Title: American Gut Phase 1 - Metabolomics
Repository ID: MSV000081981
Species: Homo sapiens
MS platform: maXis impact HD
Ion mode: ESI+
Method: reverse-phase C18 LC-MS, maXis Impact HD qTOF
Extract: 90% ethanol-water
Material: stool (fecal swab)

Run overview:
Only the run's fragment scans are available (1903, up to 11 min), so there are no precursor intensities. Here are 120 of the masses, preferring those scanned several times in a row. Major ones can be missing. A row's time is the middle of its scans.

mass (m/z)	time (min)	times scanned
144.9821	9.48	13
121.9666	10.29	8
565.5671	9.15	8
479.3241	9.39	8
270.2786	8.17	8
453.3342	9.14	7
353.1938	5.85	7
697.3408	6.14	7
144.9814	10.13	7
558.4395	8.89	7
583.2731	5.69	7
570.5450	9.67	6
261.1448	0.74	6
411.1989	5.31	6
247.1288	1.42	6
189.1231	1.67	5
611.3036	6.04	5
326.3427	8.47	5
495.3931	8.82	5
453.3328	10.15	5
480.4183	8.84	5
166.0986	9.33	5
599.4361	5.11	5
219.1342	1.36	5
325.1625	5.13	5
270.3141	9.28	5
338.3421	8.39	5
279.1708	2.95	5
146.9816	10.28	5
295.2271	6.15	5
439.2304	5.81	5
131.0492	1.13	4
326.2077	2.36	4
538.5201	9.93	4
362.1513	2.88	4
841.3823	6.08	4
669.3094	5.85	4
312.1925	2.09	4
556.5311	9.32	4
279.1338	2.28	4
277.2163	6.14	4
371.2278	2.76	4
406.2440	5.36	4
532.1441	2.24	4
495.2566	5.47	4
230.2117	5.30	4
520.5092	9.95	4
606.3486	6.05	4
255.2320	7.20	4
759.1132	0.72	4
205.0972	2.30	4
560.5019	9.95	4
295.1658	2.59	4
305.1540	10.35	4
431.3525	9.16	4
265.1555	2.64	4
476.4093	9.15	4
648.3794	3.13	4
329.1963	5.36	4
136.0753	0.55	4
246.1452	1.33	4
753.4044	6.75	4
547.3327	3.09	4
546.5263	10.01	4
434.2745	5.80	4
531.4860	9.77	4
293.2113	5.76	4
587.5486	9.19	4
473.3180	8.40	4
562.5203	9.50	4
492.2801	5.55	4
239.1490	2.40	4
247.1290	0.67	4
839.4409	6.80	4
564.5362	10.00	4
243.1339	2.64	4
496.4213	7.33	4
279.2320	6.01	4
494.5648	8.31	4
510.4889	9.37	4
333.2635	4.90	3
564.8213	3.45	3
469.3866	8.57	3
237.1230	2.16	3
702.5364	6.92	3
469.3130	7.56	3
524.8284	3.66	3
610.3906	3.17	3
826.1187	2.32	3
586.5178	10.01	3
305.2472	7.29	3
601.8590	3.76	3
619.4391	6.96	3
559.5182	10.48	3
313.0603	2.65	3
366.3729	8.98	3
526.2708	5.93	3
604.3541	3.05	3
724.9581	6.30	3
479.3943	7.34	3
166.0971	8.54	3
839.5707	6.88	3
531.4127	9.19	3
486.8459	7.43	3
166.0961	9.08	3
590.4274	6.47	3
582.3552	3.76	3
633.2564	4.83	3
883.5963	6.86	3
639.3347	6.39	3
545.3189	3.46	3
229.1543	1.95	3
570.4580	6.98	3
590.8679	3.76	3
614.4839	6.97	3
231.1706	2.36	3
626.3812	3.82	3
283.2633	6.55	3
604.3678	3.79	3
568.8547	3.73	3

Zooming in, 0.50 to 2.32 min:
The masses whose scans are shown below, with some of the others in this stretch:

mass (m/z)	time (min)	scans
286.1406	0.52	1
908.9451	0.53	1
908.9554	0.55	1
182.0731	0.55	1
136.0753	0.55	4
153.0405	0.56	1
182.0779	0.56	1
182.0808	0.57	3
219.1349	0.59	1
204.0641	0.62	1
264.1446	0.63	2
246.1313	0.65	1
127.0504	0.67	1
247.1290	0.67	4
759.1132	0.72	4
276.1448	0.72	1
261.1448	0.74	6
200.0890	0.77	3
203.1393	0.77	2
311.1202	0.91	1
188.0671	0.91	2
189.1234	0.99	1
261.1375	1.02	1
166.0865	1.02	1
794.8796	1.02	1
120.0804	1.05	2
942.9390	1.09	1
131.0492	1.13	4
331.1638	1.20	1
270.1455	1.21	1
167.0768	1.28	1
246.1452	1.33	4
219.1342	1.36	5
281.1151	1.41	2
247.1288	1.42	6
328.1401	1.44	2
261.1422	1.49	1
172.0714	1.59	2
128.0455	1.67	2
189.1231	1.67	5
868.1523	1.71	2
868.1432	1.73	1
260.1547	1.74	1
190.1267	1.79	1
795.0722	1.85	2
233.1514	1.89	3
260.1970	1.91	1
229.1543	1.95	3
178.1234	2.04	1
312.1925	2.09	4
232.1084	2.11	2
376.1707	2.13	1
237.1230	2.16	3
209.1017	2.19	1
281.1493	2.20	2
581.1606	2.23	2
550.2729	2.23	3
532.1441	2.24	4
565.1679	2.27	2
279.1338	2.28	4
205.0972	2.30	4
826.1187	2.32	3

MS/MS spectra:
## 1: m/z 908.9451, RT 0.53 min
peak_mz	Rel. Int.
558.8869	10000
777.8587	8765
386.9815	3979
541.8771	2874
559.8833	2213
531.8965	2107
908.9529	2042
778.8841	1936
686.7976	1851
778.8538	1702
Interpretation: Unassigned.

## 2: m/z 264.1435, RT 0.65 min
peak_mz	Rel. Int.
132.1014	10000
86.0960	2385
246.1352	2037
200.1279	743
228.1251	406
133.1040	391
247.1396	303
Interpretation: C11H22NO6+; most likely C11H21NO6 as [M+H]+. No structure assigned. Confidence 0.98.
Peaks: 200.1279: C10H18NO3+ (loss of CH2O2 + H2O); 132.1014: C6H14NO2+ (loss of C5H8O4); 86.0960: C5H12N+ (loss of C6H10O6)
Candidates for C11H21NO6 [M+H]+, with the chance of each: CC(C)CC(NCC(=O)C(O)C(O)CO)C(=O)O: 0.08; CC(C)CC(NC1OC(CO)C(O)C1O)C(=O)O (in silico): 0.03; CC(C)CC(NC(=O)CC(O)C(O)CO)C(=O)O (in silico): 0.03; something else: 0.86

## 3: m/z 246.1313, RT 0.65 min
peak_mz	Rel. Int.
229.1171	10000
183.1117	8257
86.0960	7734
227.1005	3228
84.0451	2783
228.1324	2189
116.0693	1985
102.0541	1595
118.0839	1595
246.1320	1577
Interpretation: Fragments with one fitting formula: 102.0541 C4H8NO2+, 86.0960 C5H12N+. Commonly read as 86.0960 (leucine or isoleucine immonium), though other structures fit.

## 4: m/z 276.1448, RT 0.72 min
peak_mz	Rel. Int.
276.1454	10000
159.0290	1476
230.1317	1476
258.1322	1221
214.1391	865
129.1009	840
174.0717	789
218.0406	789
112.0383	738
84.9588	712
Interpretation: The ion is C12H22NO6+. This scan alone may not settle the call.

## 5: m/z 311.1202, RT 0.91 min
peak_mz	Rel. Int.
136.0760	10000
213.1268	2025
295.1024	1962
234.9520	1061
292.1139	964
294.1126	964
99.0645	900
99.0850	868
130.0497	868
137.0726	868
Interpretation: Fragments with one fitting formula: 136.0760 C8H10NO+, 130.0497 C5H8NO3+. Commonly read as 136.0760 (tyrosine immonium), though other structures fit.

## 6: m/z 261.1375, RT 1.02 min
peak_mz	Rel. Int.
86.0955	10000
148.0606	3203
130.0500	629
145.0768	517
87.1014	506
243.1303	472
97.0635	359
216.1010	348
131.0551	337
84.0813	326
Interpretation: Fragments with one fitting formula: 86.0955 C5H12N+. Commonly read as 86.0955 (leucine or isoleucine immonium), though other structures fit.

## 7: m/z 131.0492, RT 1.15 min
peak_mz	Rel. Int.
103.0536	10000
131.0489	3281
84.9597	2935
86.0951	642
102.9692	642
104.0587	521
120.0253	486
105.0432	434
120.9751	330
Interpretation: The ion is C9H7O+. Confidence 1.00.
Peaks: 131.0489: C9H7O+ (precursor); 103.0536: C8H7+ (loss of CO)

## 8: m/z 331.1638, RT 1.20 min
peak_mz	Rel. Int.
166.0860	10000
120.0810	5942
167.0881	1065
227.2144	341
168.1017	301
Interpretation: Tentatively Phenylalanine, NC(Cc1ccccc1)C(=O)O (C9H11NO2, [2M+H]+). Another ion of the same compound would help confirm this. Confidence 0.69.
Peaks: 166.0860: C9H12NO2+ (loss of C9H11NO2); 120.0810: C8H10N+

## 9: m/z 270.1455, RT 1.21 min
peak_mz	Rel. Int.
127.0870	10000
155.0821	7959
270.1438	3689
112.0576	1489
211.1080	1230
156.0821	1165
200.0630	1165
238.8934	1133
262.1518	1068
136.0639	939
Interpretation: Candidate ion formulas, none certain: C12H20N3O4+, score 0.32. Fragments with one fitting formula: 127.0870 C6H11N2O+.

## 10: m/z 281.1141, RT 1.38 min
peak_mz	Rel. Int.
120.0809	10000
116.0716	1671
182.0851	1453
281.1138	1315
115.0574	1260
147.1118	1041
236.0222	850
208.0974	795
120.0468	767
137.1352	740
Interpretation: Ion formula probably C13H17N2O5+. Confidence 0.50.
Peaks: 281.1138: C13H17N2O5+ (precursor); 208.0974: C11H14NO3+ (loss of C2H3NO2); 120.0809: C8H10N+ (loss of C5H7NO5)
Candidates for C13H16N2O5 [M+H]+, with the chance of each: H-phe-asp-oh, NC(Cc1ccccc1)C(=O)NC(CC(=O)O)C(=O)O: 0.39; something else: 0.61

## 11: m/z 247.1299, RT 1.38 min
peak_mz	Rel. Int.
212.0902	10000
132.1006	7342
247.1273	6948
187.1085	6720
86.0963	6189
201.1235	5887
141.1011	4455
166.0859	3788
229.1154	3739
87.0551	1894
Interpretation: Tentatively aspartylleucine, CC(C)CC(NC(=O)C(N)CC(=O)O)C(=O)O or a related isomer (C10H18N2O5, [M+H]+). Confidence 0.59.
Peaks: 247.1273: C10H19N2O5+ (precursor); 212.0902: C10H14NO4+ (loss of H2O + NH3); 201.1235: C9H17N2O3+ (loss of CH2O2); 187.1085: C8H15N2O3+ (loss of C2H4O2); 166.0859: C9H12NO2+; 141.1011: C7H13N2O+ (loss of C3H6O4); 87.0551: C3H7N2O+ (loss of C7H12O4); 86.0963: C5H12N+ (loss of C5H7NO5)

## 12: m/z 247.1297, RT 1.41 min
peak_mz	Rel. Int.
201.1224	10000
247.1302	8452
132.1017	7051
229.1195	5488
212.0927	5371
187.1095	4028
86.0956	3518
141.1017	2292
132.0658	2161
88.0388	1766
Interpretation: Tentatively aspartylleucine, CC(C)CC(NC(=O)C(N)CC(=O)O)C(=O)O or a related isomer (C10H18N2O5, [M+H]+). Confidence 0.60.
Peaks: 247.1302: C10H19N2O5+ (precursor); 212.0927: C10H14NO4+ (loss of H2O + NH3); 201.1224: C9H17N2O3+ (loss of CH2O2); 141.1017: C7H13N2O+ (loss of C3H6O4); 132.1017: C6H14NO2+ (loss of C4H5NO3); 132.0658: C5H10NO3+ (loss of C5H9NO2); 88.0388: C3H6NO2+ (loss of C7H13NO3); 86.0956: C5H12N+ (loss of C5H7NO5)

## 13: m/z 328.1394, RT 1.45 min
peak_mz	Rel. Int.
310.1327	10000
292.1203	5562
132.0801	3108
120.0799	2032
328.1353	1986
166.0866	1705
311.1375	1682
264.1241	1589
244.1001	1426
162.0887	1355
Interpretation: C15H22NO7+; most likely C15H21NO7 as [M+H]+. No structure assigned.

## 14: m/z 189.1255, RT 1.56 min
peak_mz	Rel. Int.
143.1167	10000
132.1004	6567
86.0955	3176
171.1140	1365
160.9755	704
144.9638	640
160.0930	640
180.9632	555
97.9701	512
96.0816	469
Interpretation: Losses from the precursor: H2O to 171.1140.

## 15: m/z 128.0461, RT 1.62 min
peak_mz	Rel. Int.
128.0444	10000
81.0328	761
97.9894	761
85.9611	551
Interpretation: The ion is C4H6N3O2+. May be an in-source fragment.

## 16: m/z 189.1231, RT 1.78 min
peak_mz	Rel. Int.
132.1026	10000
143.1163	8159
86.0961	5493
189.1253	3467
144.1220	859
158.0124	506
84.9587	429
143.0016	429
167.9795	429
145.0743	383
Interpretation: Likely Gly-Leu, CC(C)CC(NC(=O)CN)C(=O)O or a close isomer (C8H16N2O3, [M+H]+). This scan alone may not settle the call. Confidence 0.71.
Peaks: 189.1253: C8H17N2O3+ (precursor); 132.1026: C6H14NO2+ (loss of C2H3NO); 86.0961: C5H12N+ (loss of C3H5NO3)

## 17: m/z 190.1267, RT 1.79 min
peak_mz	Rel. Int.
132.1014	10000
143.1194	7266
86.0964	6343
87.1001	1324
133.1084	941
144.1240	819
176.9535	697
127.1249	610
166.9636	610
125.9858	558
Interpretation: C8H17N2O3+; most likely C8H16N2O3 as [M+H]+. No structure assigned. Confidence 0.91. Class: Carboxylic acids and derivatives. What was isolated is the M+1 isotope of that ion.

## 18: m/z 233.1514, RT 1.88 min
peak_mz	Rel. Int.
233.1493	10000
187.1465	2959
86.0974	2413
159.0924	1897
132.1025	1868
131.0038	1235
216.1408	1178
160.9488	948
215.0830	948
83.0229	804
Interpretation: Losses from the precursor: CH2O2 to 187.1465. Fragments with one fitting formula: 132.1025 C6H14NO2+.

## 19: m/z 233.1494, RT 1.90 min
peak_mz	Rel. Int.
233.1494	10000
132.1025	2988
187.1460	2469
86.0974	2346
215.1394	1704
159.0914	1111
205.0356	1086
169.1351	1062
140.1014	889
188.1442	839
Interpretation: C10H21N2O4+; most likely C10H20N2O4 as [M+H]+. No structure assigned.

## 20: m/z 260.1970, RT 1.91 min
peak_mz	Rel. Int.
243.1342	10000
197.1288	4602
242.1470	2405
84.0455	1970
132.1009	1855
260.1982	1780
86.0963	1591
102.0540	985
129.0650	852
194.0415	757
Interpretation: Ion formula probably C12H26N3O3+. This spectrum alone may not be enough to confirm it.

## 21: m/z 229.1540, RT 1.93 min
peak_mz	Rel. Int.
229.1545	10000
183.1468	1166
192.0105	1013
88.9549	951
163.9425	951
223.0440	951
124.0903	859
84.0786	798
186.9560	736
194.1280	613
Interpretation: The ion is C11H21N2O3+. This scan alone may not settle the call.

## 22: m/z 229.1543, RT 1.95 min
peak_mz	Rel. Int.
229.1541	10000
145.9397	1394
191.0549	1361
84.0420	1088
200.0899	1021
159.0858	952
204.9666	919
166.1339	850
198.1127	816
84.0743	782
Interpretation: Ion formula probably C11H21N2O3+. This scan alone may not settle the call.

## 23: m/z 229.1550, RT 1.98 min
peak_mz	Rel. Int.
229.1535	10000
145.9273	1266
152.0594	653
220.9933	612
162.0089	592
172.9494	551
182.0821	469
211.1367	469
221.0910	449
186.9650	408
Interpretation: Ion formula probably C11H21N2O3+. This scan alone may not settle the call.

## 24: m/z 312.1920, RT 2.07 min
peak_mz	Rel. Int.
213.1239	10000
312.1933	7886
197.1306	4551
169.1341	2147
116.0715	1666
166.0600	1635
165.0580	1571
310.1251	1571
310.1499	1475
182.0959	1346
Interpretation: Tentatively Val-pro-pro, CC(C)C(N)C(=O)N1CCCC1C(=O)N1CCCC1C(=O)O or a related isomer (C15H25N3O4, [M+H]+). Confidence 0.62.
Peaks: 312.1933: C15H26N3O4+ (precursor); 213.1239: C10H17N2O3+ (loss of C5H9NO); 182.0959: C13H12N+; 169.1341: C9H17N2O+ (loss of C6H9NO3); 166.0600: C7H8N3O2+ (loss of C8H18O2); 165.0580: C12H7N+•

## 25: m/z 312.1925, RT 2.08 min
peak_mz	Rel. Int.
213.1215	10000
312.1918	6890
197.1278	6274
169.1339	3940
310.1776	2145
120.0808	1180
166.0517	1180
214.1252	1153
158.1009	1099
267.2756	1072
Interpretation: Ion formula probably C15H26N3O4+.

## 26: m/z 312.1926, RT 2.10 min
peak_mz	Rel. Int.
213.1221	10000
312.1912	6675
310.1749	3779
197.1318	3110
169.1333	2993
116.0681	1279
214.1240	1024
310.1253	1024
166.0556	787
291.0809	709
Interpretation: Tentatively Val-pro-pro, CC(C)C(N)C(=O)N1CCCC1C(=O)N1CCCC1C(=O)O or a related isomer (C15H25N3O4, [M+H]+). Confidence 0.63.
Peaks: 312.1912: C15H26N3O4+ (precursor); 213.1221: C10H17N2O3+ (loss of C5H9NO); 169.1333: C9H17N2O+ (loss of C6H9NO3)

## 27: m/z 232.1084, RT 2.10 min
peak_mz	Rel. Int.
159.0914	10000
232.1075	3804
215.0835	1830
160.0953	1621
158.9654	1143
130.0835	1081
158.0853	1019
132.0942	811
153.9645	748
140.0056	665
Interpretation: C12H14N3O2+; most likely C12H13N3O2 as [M+H]+. No structure assigned. Confidence 0.75.
Peaks: 232.1075: C12H14N3O2+ (precursor); 159.0914: C10H11N2+ (loss of C2H3NO2)

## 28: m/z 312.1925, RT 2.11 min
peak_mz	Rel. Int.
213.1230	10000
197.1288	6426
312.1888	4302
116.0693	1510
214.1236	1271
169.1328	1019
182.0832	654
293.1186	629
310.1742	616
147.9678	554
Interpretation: Likely Val-pro-pro, CC(C)C(N)C(=O)N1CCCC1C(=O)N1CCCC1C(=O)O or a close isomer (C15H25N3O4, [M+H]+). Confidence 0.87. Class: Polypeptides.
Peaks: 312.1888: C15H26N3O4+ (precursor); 213.1230: C10H17N2O3+ (loss of C5H9NO); 197.1288: C10H17N2O2+ (loss of C5H9NO2); 169.1328: C9H17N2O+ (loss of C6H9NO3)
Candidates for C15H25N3O4 [M+H]+, with the chance of each: Val-pro-pro, CC(C)C(N)C(=O)N1CCCC1C(=O)N1CCCC1C(=O)O: 0.30; something else: 0.70

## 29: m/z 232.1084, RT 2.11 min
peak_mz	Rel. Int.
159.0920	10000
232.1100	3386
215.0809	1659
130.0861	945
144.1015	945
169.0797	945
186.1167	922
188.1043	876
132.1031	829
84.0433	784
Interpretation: Ion formula probably C12H14N3O2+. Confidence 0.82.
Peaks: 232.1100: C12H14N3O2+ (precursor); 215.0809: C12H11N2O2+ (loss of NH3); 159.0920: C10H11N2+ (loss of C2H3NO2); 84.0433: C4H6NO+ (loss of C8H8N2O)

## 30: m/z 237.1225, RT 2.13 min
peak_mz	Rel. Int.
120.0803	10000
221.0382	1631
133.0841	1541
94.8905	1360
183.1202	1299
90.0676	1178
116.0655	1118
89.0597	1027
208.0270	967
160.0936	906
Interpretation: Fragments with one fitting formula: 120.0803 C8H10N+, 89.0597 C4H9O2+. Commonly read as 120.0803 (phenylalanine immonium), though other structures fit.

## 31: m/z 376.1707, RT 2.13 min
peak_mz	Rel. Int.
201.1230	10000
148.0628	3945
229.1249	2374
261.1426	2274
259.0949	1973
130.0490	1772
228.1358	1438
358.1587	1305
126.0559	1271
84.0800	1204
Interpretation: C15H26N3O8+; most likely C15H25N3O8 as [M+H]+. No structure assigned. Confidence 0.85.
Peaks: 358.1587: C15H24N3O7+ (loss of H2O); 261.1426: C11H21N2O5+ (loss of C4H5NO3); 259.0949: C13H13N3O3+•; 201.1230: C9H17N2O3+ (loss of C6H9NO5); 148.0628: C8H8N2O+•; 130.0490: C5H8NO3+; 84.0800: C5H10N+
Candidates for C15H25N3O8 [M+H]+, with the chance of each: Val-Glu-Glu, CC(C)C(N)C(=O)NC(CCC(=O)O)C(=O)NC(CCC(=O)O)C(=O)O: 0.22; Asp-Ile-Glu, CCC(C)C(NC(=O)C(N)CC(=O)O)C(=O)NC(CCC(=O)O)C(=O)O: 0.10; Asp-Leu-Glu, CC(C)CC(NC(=O)C(N)CC(=O)O)C(=O)NC(CCC(=O)O)C(=O)O: 0.09; something else: 0.59

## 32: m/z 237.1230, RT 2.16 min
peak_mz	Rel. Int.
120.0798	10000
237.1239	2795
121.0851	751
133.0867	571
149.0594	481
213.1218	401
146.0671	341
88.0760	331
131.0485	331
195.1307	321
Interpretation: C12H17N2O3+; most likely C12H16N2O3 as [M+H]+. No structure assigned. Confidence 0.93. Class: Carboxylic acids and derivatives.
Peaks: 237.1239: C12H17N2O3+ (precursor); 149.0594: C9H9O2+ (loss of C3H8N2O); 120.0798: C8H10N+ (loss of C4H7NO3)

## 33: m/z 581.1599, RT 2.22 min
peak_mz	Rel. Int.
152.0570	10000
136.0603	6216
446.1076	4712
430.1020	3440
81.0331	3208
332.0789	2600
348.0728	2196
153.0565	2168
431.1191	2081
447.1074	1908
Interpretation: C20H26N10O9P+; most likely C20H25N10O9P as [M+H]+. No structure assigned. Confidence 0.74.
Peaks: 152.0570: C5H6N5O+; 136.0603: C4H10NO4+; 81.0331: C5H5O+
Candidates for C20H25N10O9P [M+H]+, with the chance of each: Nc1nc2c(ncn2C2CC(O)C(COP(=O)(O)OC3CC(n4cnc5c(N)ncnc54)OC3CO)O2)c(=O)[nH]1: 0.24; Nc1nc2c(ncn2C2OC(CO)CC2OP(=O)(O)OCC2OC(n3cnc4c(N)ncnc43)CC2O)c(=O)[nH]1: 0.08; Nc1nc2c(ncn2C2CC(OP(=O)(O)OCC3OC(n4cnc5c(N)ncnc54)CC3O)C(CO)O2)c(=O)[nH]1: 0.06; Nc1nc2c(ncn2C2CC(O)C(COP(=O)(O)OCC3OC(n4cnc5c(N)ncnc54)CC3O)O2)c(=O)[nH]1: 0.06; Nc1ncc2ncn(C3CC(OP(=O)(O)OCC4OC(n5cnc6c(=O)[nH]c(N)nc65)CC4O)C(CO)O3)c2n1: 0.05; something else: 0.51

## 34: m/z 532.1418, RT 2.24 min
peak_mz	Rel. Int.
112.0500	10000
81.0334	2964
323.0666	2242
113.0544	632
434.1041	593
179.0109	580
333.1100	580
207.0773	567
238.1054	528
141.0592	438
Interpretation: Ion formula probably C19H27N5O11P+. Confidence 0.58.
Peaks: 434.1041: C14H21N5O9P+ (loss of C5H6O2); 238.1054: C6H17N5O3P+; 112.0500: C4H6N3O+; 81.0334: C5H5O+
Candidates for C19H26N5O11P [M+H]+, with the chance of each: Cc1cn(C2CC(OP(=O)(O)OCC3OC(n4ccc(N)nc4=O)CC3O)C(CO)O2)c(=O)[nH]c1=O: 0.39; Cc1cn(C2CC(O)C(COP(=O)(O)OC3CC(n4ccc(N)nc4=O)OC3CO)O2)c(=O)[nH]c1=O: 0.08; something else: 0.53

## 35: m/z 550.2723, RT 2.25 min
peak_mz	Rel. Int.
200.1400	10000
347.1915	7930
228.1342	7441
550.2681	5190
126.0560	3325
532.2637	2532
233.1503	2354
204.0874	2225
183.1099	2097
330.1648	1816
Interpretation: Ion formula probably C22H40N5O11+. Confidence 0.78.
Peaks: 550.2681: C22H40N5O11+ (precursor); 532.2637: C22H38N5O10+ (loss of H2O); 347.1915: C14H27N4O6+; 330.1648: C14H24N3O6+; 233.1503: C10H21N2O4+; 228.1342: C10H18N3O3+; 200.1400: C9H18N3O2+

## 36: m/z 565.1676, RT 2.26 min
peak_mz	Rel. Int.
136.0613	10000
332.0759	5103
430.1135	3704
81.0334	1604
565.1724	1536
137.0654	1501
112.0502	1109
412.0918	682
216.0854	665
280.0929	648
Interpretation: C20H26N10O8P+; most likely C20H25N10O8P as [M+H]+. No structure assigned. Confidence 0.86.
Peaks: 565.1724: C20H26N10O8P+ (precursor); 136.0613: C5H6N5+; 112.0502: C4H6N3O+; 81.0334: C5H5O+
Candidates for C20H25N10O8P [M+H]+, with the chance of each: dApdA, Nc1ncnc2c1ncn2C1CC(O)C(COP(=O)(O)OC2CC(n3cnc4c(N)ncnc43)OC2CO)O1: 0.22; Nc1ncnc2c1ncn2C1CC(O)C(COP(=O)(O)OCC2OC(n3cnc4c(N)ncnc43)CC2O)O1: 0.14; Nc1ncnc2c1ncn2C1CC(O)C(COP(=O)(O)OC2CC(CO)OC2n2cnc3c(N)ncnc32)O1: 0.11; Cc1cn(C2CC(N=[N+]=[N-])C(COP(=O)(O)OCC3CCC(n4cnc5c(N)ncnc54)O3)O2)c(=O)[nH]c1=O: 0.04; Nc1ncnc2c1ncn2C1CC(OP(=O)(O)C(O)C2OC(n3cnc4c(N)ncnc43)CC2O)C(CO)O1: 0.03; something else: 0.46

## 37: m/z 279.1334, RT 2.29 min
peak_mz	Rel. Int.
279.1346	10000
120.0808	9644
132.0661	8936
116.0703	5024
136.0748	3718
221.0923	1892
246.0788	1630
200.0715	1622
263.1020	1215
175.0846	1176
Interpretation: C14H19N2O4+; most likely C14H18N2O4 as [M+H]+. No structure assigned. Confidence 0.93.
Peaks: 279.1346: C14H19N2O4+ (precursor); 263.1020: C13H15N2O4+ (loss of CH4); 221.0923: C11H13N2O3+ (loss of C3H6O); 200.0715: C12H10NO2+; 136.0748: C8H10NO+ (loss of C6H9NO3); 132.0661: C5H10NO3+ (loss of C9H9NO); 120.0808: C8H10N+ (loss of C6H9NO4); 116.0703: C5H10NO2+ (loss of C9H9NO2)
Candidates for C14H18N2O4 [M+H]+, with the chance of each: tyrosyl-proline, NC(Cc1ccc(O)cc1)C(=O)N1CCCC1C(=O)O: 0.13; NC(Cc1ccccc1)C(=O)N1CC(O)CC1C(=O)O: 0.11; something else: 0.76

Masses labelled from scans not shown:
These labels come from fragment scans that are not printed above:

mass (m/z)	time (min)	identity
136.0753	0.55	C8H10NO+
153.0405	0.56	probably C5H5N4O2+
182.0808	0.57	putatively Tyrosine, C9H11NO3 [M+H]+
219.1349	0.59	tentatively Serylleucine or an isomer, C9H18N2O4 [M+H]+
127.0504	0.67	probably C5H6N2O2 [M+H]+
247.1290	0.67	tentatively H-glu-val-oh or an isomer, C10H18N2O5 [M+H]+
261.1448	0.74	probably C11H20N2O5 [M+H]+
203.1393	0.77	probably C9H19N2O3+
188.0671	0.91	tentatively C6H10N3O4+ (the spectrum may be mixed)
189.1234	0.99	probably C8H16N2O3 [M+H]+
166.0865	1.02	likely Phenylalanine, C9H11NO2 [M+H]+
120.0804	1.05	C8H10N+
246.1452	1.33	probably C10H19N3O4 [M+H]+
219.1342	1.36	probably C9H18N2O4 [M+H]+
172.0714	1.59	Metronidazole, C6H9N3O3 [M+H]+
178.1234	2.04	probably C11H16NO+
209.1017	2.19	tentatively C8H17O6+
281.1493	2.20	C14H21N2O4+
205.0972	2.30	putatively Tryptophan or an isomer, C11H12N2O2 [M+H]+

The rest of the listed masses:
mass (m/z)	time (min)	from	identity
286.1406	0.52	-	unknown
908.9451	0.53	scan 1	unknown
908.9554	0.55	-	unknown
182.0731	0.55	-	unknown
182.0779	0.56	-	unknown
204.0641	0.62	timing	probably [M+Na]+ of the molecule that gives 182.0808 (putatively Tyrosine)
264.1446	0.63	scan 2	probably C11H21NO6 [M+H]+
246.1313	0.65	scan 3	unknown
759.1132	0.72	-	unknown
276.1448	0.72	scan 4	probably C12H22NO6+
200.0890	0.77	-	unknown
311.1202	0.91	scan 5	unknown
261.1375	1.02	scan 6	unknown
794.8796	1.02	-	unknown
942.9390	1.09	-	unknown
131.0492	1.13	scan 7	C9H7O+
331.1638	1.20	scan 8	tentatively Phenylalanine, C9H11NO2 [2M+H]+
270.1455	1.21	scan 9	unknown
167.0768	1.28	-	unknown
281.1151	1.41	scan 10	tentatively C13H17N2O5+
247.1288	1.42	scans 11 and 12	tentatively aspartylleucine or an isomer, C10H18N2O5 [M+H]+
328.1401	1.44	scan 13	probably C15H21NO7 [M+H]+
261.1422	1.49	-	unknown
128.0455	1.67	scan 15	probably C4H6N3O2+
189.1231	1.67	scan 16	likely Gly-Leu or an isomer, C8H16N2O3 [M+H]+
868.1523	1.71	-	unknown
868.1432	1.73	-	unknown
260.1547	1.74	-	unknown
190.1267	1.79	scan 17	perhaps an isotope peak of C8H17N2O3+
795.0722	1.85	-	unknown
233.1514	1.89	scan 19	probably C10H20N2O4 [M+H]+
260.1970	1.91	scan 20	tentatively C12H26N3O3+
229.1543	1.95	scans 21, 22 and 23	probably C11H21N2O3+
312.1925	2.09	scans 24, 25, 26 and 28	likely Val-pro-pro or an isomer, C15H25N3O4 [M+H]+
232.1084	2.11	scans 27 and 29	probably C12H13N3O2 [M+H]+
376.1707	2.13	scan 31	probably C15H25N3O8 [M+H]+
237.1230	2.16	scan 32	probably C12H16N2O3 [M+H]+
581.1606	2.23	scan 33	probably C20H25N10O9P [M+H]+
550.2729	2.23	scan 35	tentatively C22H40N5O11+
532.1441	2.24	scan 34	tentatively C19H27N5O11P+
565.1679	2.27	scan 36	probably C20H25N10O8P [M+H]+
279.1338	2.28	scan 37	probably C14H18N2O4 [M+H]+
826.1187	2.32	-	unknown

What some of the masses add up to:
- At 0.57 min, 2 masses probably come from one molecule, putatively Tyrosine (C9H11NO3): 182.0808 [M+H]+ and 204.0641 [M+Na]+.